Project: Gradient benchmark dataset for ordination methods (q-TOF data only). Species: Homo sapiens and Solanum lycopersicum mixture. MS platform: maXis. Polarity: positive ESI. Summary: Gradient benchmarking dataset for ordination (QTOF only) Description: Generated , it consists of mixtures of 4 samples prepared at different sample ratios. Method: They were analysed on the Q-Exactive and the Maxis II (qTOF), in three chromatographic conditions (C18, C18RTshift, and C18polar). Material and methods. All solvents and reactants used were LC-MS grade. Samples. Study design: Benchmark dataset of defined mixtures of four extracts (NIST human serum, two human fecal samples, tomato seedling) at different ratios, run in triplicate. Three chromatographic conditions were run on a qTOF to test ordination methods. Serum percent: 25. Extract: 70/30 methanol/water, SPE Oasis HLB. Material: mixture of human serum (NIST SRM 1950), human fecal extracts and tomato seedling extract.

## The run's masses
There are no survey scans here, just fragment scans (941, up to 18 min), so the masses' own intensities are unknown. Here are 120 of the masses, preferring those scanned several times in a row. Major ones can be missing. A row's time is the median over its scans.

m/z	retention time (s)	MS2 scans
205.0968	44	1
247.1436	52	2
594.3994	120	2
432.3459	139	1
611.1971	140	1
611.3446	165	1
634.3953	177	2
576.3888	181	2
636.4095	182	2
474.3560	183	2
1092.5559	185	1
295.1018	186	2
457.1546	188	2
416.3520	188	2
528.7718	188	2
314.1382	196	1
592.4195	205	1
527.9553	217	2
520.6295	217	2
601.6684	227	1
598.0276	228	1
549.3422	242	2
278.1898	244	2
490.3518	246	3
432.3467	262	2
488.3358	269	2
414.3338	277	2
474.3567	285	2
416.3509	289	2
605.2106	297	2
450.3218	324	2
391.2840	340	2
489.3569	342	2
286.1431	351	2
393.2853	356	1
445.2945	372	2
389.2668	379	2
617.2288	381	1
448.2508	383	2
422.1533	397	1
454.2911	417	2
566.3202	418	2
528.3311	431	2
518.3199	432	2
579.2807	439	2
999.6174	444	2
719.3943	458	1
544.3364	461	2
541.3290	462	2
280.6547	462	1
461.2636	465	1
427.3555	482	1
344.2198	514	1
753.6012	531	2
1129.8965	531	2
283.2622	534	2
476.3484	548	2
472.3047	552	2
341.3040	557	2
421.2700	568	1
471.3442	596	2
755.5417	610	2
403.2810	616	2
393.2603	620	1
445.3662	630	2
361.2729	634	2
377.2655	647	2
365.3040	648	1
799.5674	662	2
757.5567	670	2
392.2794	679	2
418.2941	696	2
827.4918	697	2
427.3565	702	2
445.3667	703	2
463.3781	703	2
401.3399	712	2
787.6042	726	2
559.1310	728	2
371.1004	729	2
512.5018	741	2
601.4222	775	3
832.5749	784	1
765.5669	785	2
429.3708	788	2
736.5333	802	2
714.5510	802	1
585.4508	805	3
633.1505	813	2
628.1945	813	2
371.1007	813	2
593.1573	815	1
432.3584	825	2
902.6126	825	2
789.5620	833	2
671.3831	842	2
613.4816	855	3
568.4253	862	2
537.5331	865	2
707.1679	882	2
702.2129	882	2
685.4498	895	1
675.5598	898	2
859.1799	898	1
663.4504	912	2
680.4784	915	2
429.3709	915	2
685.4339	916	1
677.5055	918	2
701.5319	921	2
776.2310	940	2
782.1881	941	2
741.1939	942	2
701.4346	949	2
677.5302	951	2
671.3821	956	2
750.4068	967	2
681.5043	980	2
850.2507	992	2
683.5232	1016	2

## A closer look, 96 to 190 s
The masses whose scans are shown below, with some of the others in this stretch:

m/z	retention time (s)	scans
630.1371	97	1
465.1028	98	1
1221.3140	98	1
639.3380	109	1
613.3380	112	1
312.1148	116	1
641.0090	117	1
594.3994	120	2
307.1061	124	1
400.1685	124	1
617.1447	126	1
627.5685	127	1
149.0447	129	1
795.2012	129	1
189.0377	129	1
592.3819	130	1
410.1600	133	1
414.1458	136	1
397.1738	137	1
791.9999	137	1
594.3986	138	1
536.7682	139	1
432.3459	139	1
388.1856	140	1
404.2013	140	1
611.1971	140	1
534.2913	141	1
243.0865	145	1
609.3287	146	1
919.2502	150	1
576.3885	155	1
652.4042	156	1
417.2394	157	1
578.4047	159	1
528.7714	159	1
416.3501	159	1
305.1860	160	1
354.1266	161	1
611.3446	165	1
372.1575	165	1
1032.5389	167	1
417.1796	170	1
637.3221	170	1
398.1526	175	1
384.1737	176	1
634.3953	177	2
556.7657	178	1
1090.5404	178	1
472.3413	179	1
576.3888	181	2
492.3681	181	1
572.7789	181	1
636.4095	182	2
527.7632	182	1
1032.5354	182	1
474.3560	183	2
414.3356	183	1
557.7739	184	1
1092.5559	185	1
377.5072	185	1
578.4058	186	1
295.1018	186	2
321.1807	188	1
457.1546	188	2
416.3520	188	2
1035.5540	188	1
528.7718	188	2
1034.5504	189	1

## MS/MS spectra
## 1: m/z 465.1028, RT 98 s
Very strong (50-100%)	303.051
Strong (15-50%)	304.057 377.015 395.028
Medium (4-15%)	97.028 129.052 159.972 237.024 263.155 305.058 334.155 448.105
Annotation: Composition C21H21O12+; not identified further. A better scan would help confirm this.

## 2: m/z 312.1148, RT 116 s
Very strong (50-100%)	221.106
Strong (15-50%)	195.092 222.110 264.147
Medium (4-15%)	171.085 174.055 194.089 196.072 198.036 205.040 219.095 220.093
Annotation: Tentatively 6-piperazin-1-ylbenzo[b][1,4]benzothiazepine 11-oxide, O=S1c2ccccc2N=C(N2CCNCC2)c2ccccc21 (C17H17N3OS, [M+H]+). A better scan would help confirm this. (p = 0.62).
Peaks:
- 195.092 C13H11N2+
- 198.036 C12H8NS+
- 219.095 C12H15N2S+
- 221.106 C15H13N2+
Candidates for C17H17N3OS [M+H]+, with the chance of each:
- 6-piperazin-1-ylbenzo[b][1,4]benzothiazepine 11-oxide, O=S1c2ccccc2N=C(N2CCNCC2)c2ccccc21 (62%)
- something else (38%)

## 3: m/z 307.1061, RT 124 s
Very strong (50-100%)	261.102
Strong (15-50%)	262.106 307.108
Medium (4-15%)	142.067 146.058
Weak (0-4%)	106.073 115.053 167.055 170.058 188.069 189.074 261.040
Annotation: Formula candidates: C18H15N2O3+ 0.77. Top candidate: [M+H]+ of C18H14N2O3.

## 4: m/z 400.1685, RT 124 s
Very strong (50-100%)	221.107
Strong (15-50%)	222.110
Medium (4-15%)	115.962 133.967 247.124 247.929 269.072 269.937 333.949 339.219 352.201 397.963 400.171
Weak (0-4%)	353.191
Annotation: Likely Quetiapine Sulfoxide, [O-][S+]1c2ccccc2N=C(N2CCN(CCOCCO)CC2)c2ccccc21 (C21H25N3O3S, [M+H]+). (p = 0.72). Class: Benzothiazepines. A better scan would help confirm this.
Peaks:
- 221.107 C15H13N2+
- 352.201 C21H26N3O2+
- 400.171 C21H26N3O3S+ precursor
Candidates for C21H25N3O3S [M+H]+, with the chance of each:
- Quetiapine Sulfoxide, [O-][S+]1c2ccccc2N=C(N2CCN(CCOCCO)CC2)c2ccccc21 (72%)
- [O-][N+]1(CCOCCO)CCN(C2=Nc3ccccc3Sc3ccccc32)CC1 (6%)
- something else (22%)

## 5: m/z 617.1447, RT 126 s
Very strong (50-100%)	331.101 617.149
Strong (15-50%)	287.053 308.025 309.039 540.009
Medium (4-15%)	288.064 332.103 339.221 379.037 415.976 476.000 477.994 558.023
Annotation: Tentatively kaempferol-3-O-rutinoside, CC1OC(OCC2OC(Oc3c(-c4ccc(O)cc4)oc4cc(O)cc(O)c4c3=O)C(O)C(O)C2O)C(O)C(O)C1O or a related isomer (C27H30O15, [M+Na]+). A better scan would help confirm this. (p = 0.54).
Peaks:
- 309.039 C17H9O6+
- 617.149 C27H30NaO15+ precursor

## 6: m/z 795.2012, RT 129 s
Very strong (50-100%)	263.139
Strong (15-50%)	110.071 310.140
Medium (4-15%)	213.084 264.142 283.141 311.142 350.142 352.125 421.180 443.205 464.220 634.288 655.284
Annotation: By mass alone: 110.071 C5H8N3+. Commonly read as 110.071 (histidine immonium), though other structures fit.

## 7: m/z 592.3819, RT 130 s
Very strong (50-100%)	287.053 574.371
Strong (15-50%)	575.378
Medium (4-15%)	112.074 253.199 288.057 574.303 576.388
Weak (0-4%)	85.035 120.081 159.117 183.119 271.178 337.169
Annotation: Ion formula probably C33H54NO8+. (p = 0.76). Class: Steroids and steroid derivatives.
Peaks:
- 112.074 C6H10NO+
- 287.053 C15H11O6+
- 574.371 C33H52NO7+
- 575.378 C33H53NO7+•
Candidates for C33H53NO8 [M+H]+, with the chance of each:
- Edpetiline, CC1CCC2N(C1)CC1C3CC4C(CC(=O)C5CC(OC6OC(CO)C(O)C(O)C6O)CCC54C)C3CCC1C2(C)O (11%)
- CC1CNC2C(C)C3C(CC4C5CC=C6CC(OC7OC(CO)C(O)C(O)C7O)CCC6(C)C5CCC43C)OC2(O)C1 (in silico) (10%)
- something else (79%)

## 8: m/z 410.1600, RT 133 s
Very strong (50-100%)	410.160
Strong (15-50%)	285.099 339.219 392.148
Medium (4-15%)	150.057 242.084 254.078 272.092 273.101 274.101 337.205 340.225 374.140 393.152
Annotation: Ion formula probably C23H24NO6+. A better scan would help confirm this.

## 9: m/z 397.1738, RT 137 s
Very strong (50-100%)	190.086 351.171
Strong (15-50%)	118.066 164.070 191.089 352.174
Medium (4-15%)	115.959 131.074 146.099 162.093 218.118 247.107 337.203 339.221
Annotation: Tentatively Benazeprilat, O=C(O)CN1C(=O)C(NC(CCc2ccccc2)C(=O)O)CCc2ccccc21 or a related isomer (C22H24N2O5, [M+H]+). A better scan would help confirm this. (p = 0.52).
Peaks:
- 118.066 C8H8N+
- 164.070 C9H10NO2+
- 190.086 C11H12NO2+
- 247.107 C13H15N2O3+
- 351.171 C21H23N2O3+

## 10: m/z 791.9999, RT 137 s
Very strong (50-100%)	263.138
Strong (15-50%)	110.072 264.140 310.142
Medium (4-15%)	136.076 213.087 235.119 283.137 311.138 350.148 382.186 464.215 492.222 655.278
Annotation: By mass alone: 136.076 C8H10NO+.

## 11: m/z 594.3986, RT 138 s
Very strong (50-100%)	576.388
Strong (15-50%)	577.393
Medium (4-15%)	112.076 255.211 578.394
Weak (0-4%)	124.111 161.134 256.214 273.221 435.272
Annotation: Ion formula probably C33H56NO8+. (p = 0.77). Class: Steroids and steroid derivatives.
Peaks:
- 112.076 C6H10NO+
- 255.211 C19H27+
- 576.388 C33H54NO7+

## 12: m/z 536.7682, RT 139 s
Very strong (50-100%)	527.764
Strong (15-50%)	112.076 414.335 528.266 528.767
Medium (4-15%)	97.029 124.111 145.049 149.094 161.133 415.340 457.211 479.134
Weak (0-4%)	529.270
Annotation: By mass alone: 161.133 C12H17+, 124.111 C8H14N+, 112.076 C6H10NO+.

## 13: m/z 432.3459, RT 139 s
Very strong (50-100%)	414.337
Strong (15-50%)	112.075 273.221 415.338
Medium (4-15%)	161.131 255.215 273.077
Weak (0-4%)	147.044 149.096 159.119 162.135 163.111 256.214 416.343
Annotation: Ion formula probably C27H46NO3+. This ion alone may not settle the call. (p = 0.82).
Peaks:
- 112.075 C6H10NO+
- 273.221 C19H29O+
- 414.337 C27H44NO2+

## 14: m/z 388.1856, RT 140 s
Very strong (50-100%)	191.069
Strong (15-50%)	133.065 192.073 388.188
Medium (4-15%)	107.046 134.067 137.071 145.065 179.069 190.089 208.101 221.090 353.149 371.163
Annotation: Ion C20H26N3O5+, likely [M+H]+ of C20H25N3O5; structure open. (p = 0.81).
Peaks:
- 133.065 C9H9O+
- 137.071 C7H9N2O+
- 145.065 C10H9O+
- 191.069 C11H11O3+
- 353.149 C20H21N2O4+
- 388.188 C20H26N3O5+ precursor

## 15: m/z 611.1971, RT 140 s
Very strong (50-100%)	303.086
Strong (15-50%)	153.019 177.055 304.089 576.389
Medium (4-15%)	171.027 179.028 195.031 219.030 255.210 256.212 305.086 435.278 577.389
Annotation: Likely Neohesperidin, COc1ccc(C2CC(=O)c3c(O)cc(OC4OC(CO)C(O)C(O)C4OC4OC(C)C(O)C(O)C4O)cc3O2)cc1O or a close isomer (C28H34O15, [M+H]+). (p = 0.88). Class: Flavonoids. A better scan would help confirm this.
Peaks:
- 153.019 C7H5O4+
- 177.055 C10H9O3+
- 255.210 C19H27+
- 303.086 C16H15O6+
- 305.086 C12H17O9+

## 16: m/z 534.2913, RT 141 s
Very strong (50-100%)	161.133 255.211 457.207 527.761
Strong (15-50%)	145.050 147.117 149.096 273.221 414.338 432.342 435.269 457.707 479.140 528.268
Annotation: By mass alone: 161.133 C12H17+, 147.117 C11H15+.

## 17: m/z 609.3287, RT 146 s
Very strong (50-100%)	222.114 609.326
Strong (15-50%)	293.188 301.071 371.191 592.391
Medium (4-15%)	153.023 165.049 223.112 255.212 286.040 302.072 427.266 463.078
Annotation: Ion formula probably C33H45N4O7+. (p = 0.54).
Peaks:
- 165.049 C4H9N2O5+
- 222.114 C15H14N2+•
- 223.112 C16H15O+
- 293.188 C21H25O+
- 371.191 C16H27N4O6+
- 609.326 C33H45N4O7+ precursor

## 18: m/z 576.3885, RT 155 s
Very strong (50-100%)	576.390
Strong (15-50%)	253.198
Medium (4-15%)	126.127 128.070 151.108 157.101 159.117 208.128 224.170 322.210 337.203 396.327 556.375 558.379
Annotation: Ion formula probably C33H54NO7+.

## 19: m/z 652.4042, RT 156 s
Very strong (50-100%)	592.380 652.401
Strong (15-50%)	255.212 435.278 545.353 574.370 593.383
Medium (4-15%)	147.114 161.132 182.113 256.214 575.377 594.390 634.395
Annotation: Mass differences fit H2O to 634.395. By mass alone: 161.132 C12H17+.

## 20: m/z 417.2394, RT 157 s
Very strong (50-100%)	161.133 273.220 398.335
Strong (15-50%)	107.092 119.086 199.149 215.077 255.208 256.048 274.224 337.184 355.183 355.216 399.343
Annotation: Ion formula probably C26H34NaO3+.

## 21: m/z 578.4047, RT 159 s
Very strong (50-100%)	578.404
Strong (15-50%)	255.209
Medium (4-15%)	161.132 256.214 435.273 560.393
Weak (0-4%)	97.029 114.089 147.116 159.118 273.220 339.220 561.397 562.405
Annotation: Likely CC1CCC2(NC1)OC1CC3C4CCC5CC(OC6OC(CO)C(O)C(O)C6O)CCC5(C)C4CCC3(C)C1C2C or a close isomer (C33H55NO7, [M+H]+). (p = 0.70). Class: Steroids and steroid derivatives.
Peaks:
- 147.116 C11H15+
- 161.132 C12H17+
- 255.209 C19H27+
- 273.220 C19H29O+
- 435.273 C25H39O6+
- 560.393 C33H54NO6+
- 578.404 C33H56NO7+ precursor

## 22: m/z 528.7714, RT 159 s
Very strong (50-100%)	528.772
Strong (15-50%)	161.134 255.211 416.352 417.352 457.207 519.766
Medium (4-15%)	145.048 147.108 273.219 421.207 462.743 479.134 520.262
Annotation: No confident match or formula.

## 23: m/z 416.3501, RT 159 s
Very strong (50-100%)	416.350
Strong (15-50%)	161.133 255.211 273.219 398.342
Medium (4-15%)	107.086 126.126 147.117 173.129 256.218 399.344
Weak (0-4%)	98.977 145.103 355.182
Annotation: Composition C27H46NO2+; not identified further. A better scan would help confirm this.

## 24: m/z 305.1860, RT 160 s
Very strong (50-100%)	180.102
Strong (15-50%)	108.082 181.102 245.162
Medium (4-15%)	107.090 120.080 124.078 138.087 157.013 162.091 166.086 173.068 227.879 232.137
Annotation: Ion C17H25N2O3+, likely [M+H]+ of C17H24N2O3; structure open. A better scan would help confirm this. (p = 0.71).
Peaks:
- 120.080 C8H10N+
- 162.091 C10H12NO+
- 166.086 C9H12NO2+
- 180.102 C10H14NO2+

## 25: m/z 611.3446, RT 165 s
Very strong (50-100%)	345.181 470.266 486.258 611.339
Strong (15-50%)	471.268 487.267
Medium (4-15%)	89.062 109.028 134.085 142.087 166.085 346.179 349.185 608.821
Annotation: Ion formula probably C33H47N4O7+. (p = 0.64).
Peaks:
- 109.028 C6H5O2+
- 345.181 C19H25N2O4+
- 346.179 C23H24NO2+
- 349.185 C17H25N4O4+
- 486.258 C26H36N3O6+
- 487.267 C28H39O7+
- 611.339 C33H47N4O7+ precursor

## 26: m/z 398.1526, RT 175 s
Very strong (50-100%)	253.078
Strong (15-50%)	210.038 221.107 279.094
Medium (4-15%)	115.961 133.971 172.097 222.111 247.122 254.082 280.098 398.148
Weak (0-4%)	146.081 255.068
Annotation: Likely O=C(O)COCCN1CCN(C2=Nc3ccccc3Sc3ccccc32)CC1 (C21H23N3O3S, [M+H]+). (p = 0.72). Class: Benzothiazepines.
Peaks:
- 172.097 C8H14NO3+
- 221.107 C15H13N2+
- 247.122 C17H15N2+
- 253.078 C15H13N2S+
- 279.094 C17H15N2S+
Candidates for C21H23N3O3S [M+H]+, with the chance of each:
- O=C(O)COCCN1CCN(C2=Nc3ccccc3Sc3ccccc32)CC1 (72%)
- something else (28%)

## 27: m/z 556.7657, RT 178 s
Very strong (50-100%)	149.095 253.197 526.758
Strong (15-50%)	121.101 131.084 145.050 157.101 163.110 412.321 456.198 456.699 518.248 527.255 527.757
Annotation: By mass alone: 157.101 C12H13+, 121.101 C9H13+.

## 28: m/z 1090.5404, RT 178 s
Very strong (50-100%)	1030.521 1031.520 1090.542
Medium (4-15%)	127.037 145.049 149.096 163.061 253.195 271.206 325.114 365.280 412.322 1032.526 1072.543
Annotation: Ion C52H84NO23+, likely [M+H]+ of C52H83NO23; structure open. (p = 0.82).
Peaks:
- 145.049 C6H9O4+
- 149.096 C10H13O+
- 163.061 C6H11O5+
- 253.195 C19H25+
- 271.206 C19H27O+
- 325.114 C12H21O10+
- 412.322 C27H42NO2+
- 1030.521 C50H80NO21+
- 1090.542 C52H84NO23+ precursor
Candidates for C52H83NO23 [M+H]+, with the chance of each:
- CC(=O)OC1CC(C)CNC12OC1CC3C4CC=C5CC(OC6OC(CO)C(OC7OC(CO)C(O)C(OC8OCC(O)C(O)C8O)C7OC7OC(CO)C(O)C(O)C7O)C(O)C6O)CCC5(C)C4CCC3(C)C1C2C (in silico) (20%)
- something else (80%)

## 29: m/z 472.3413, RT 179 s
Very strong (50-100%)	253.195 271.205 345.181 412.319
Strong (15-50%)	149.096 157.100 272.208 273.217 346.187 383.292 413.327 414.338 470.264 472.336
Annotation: Ion formula probably C29H46NO4+. (p = 0.54).
Peaks:
- 149.096 C10H13O+
- 157.100 C12H13+
- 253.195 C19H25+
- 271.205 C19H27O+
- 383.292 C26H39O2+
- 412.319 C27H42NO2+
- 413.327 C27H43NO2+•
- 414.338 C27H44NO2+
- 472.336 C29H46NO4+ precursor

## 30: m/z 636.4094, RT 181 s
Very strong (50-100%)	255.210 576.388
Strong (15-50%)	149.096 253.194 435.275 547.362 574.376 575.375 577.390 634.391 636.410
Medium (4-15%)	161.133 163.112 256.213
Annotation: Ion C35H58NO9+, likely [M+H]+ of C35H57NO9; structure open. (p = 0.89). Class: Steroids and steroid derivatives.
Peaks:
- 149.096 C10H13O+
- 161.133 C12H17+
- 163.112 C11H15O+
- 253.194 C19H25+
- 255.210 C19H27+
- 435.275 C25H39O6+
- 547.362 C32H51O7+
- 576.388 C33H54NO7+
- 636.410 C35H58NO9+ precursor
Candidates for C35H57NO9 [M+H]+, with the chance of each:
- CC(=O)OC1CC(C)CNC12OC1CC3C4CCC5CC(OC6OC(CO)C(O)C(O)C6O)CCC5(C)C4CCC3(C)C1C2C (in silico) (9%)
- CC(=O)OC1CC2C3CC=C4CC(OC5OC(CO)C(O)C(O)C5O)CCC4(C)C3CCC2(C)C1C(C)(O)C1CCC(C)CN1 (in silico) (6%)
- something else (85%)

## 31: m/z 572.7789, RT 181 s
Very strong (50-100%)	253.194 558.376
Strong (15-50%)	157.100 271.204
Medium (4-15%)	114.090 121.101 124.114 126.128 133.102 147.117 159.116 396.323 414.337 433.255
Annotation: By mass alone: 159.116 C12H15+, 157.100 C12H13+, 147.117 C11H15+, 126.128 C8H16N+, 121.101 C9H13+.

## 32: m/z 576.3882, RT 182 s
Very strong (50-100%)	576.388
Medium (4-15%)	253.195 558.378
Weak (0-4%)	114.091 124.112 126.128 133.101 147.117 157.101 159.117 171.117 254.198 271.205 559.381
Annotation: Tentatively 3beta-{O-glucopyranosyloxy}-22alphaN-spirosol-5-ene, CC1CCC2(NC1)OC1CC3C4CC=C5CC(OC6OC(CO)C(O)C(O)C6O)CCC5(C)C4CCC3(C)C1C2C or a related isomer (C33H53NO7, [M+H]+). (p = 0.57). Class: Steroids and steroid derivatives.
Peaks:
- 114.091 C6H12NO+
- 124.112 C8H14N+
- 126.128 C8H16N+
- 133.101 C10H13+
- 147.117 C11H15+
- 157.101 C12H13+
- 159.117 C12H15+
- 171.117 C13H15+
- 253.195 C19H25+
- 271.205 C19H27O+
- 558.378 C33H52NO6+
- 576.388 C33H54NO7+ precursor

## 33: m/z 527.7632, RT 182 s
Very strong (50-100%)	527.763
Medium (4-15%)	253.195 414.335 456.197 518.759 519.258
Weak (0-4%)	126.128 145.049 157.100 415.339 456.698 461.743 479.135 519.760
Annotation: By mass alone: 157.100 C12H13+, 126.128 C8H16N+.

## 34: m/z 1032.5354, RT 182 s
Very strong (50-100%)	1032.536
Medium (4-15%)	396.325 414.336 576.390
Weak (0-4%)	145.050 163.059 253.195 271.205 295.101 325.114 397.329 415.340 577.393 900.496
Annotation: Ion C50H82NO21+, likely [M+H]+ of C50H81NO21; structure open. (p = 0.91). Class: Steroids and steroid derivatives.
Peaks:
- 145.050 C6H9O4+
- 163.059 C6H11O5+
- 253.195 C19H25+
- 271.205 C19H27O+
- 295.101 C11H19O9+
- 396.325 C27H42NO+
- 414.336 C27H44NO2+
- 576.390 C33H54NO7+
- 900.496 C45H74NO17+
- 1032.536 C50H82NO21+ precursor
Candidates for C50H81NO21 [M+H]+, with the chance of each:
- Dehydrotomatine, CC1CCC2(NC1)OC1CC3C4CC=C5CC(OC6OC(CO)C(OC7OC(CO)C(O)C(OC8OCC(O)C(O)C8O)C7OC7OC(CO)C(O)C(O)C7O)C(O)C6O)CCC5(C)C4CCC3(C)C1C2C (29%)
- CC1CCC2(C)C(=NC1)OC1CC3C4CCC5CC(OC6OC(CO)C(OC7OC(CO)C(O)C(OC8OCC(O)C(O)C8O)C7OC7OC(CO)C(O)C(O)C7O)C(O)C6O)CCC5(C)C4CCC3(C)C12 (9%)
- CC1CC(O)C2C(C)C3C(CC4C5CC=C6CC(OC7OC(CO)C(OC8OC(CO)C(O)C(OC9OCC(O)C(O)C9O)C8OC8OC(CO)C(O)C(O)C8O)C(O)C7O)CCC6(C)C5CCC43C)N2C1 (6%)
- something else (56%)

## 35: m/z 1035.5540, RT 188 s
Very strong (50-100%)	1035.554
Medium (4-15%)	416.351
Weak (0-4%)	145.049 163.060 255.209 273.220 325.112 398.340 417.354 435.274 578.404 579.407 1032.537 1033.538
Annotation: Likely Tomatine, CC1CCC2(NC1)OC1CC3C4CCC5CC(OC6OC(CO)C(OC7OC(CO)C(O)C(OC8OCC(O)C(O)C8O)C7OC7OC(CO)C(O)C(O)C7O)C(O)C6O)CCC5(C)C4CCC3(C)C1C2C or a close isomer (C50H83NO21, [M+H]+). (p = 0.80) Class: Steroids and steroid derivatives. The selected precursor is its M+1 isotope peak.

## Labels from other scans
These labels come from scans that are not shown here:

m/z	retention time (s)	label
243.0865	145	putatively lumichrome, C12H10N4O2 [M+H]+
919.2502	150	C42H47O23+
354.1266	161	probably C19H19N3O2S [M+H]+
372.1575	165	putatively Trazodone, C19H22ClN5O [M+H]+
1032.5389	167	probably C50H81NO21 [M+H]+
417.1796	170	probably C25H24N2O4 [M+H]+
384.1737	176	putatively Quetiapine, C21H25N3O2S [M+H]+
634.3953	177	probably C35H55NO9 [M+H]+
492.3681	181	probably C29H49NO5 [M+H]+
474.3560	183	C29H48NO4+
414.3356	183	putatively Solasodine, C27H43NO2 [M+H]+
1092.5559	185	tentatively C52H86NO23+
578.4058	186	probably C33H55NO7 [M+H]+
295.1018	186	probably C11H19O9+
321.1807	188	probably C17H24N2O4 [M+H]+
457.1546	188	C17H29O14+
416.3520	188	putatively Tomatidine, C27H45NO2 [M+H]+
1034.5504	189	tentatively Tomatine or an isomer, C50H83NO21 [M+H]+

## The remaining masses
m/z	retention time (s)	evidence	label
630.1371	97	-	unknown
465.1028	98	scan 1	probably C21H21O12+
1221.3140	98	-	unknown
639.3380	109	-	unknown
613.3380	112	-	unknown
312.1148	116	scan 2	tentatively 6-piperazin-1-ylbenzo[b][1,4]benzothiazepine 11-oxide, C17H17N3OS [M+H]+
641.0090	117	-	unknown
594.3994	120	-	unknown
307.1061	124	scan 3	unknown
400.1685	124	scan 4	likely Quetiapine Sulfoxide, C21H25N3O3S [M+H]+
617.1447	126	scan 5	tentatively kaempferol-3-O-rutinoside or an isomer, C27H30O15 [M+Na]+
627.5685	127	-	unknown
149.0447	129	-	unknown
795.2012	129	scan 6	unknown
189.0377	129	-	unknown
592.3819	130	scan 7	tentatively C33H54NO8+
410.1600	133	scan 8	tentatively C23H24NO6+
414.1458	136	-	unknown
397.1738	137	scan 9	tentatively Benazeprilat or an isomer, C22H24N2O5 [M+H]+
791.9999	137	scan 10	unknown
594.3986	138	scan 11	tentatively C33H56NO8+
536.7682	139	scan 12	unknown
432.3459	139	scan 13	tentatively C27H46NO3+
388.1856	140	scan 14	probably C20H25N3O5 [M+H]+
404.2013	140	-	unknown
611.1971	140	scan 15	likely Neohesperidin or an isomer, C28H34O15 [M+H]+
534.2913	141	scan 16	unknown
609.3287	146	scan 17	tentatively C33H45N4O7+
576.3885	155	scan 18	tentatively C33H54NO7+
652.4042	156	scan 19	unknown
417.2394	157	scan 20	tentatively C26H34NaO3+
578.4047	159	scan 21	likely CC1CCC2(NC1)OC1CC3C4CCC5CC(OC6OC(CO)C(O)C(O)C6O)CCC5(C)C4CCC3(C)C1C2C or an isomer, C33H55NO7 [M+H]+
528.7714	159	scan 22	unknown
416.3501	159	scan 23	probably C27H46NO2+
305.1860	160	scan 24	probably C17H24N2O3 [M+H]+
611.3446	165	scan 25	tentatively C33H47N4O7+
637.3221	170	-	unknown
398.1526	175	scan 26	likely O=C(O)COCCN1CCN(C2=Nc3ccccc3Sc3ccccc32)CC1, C21H23N3O3S [M+H]+
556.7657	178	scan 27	unknown
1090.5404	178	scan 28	probably C52H83NO23 [M+H]+
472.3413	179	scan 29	tentatively C29H46NO4+
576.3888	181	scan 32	tentatively 3beta-{O-glucopyranosyloxy}-22alphaN-spirosol-5-ene or an isomer, C33H53NO7 [M+H]+
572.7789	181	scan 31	unknown
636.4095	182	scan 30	probably C35H57NO9 [M+H]+
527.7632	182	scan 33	unknown
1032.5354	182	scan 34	probably C50H81NO21 [M+H]+
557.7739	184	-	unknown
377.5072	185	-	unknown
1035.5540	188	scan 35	perhaps an isotope peak of C50H84NO21+
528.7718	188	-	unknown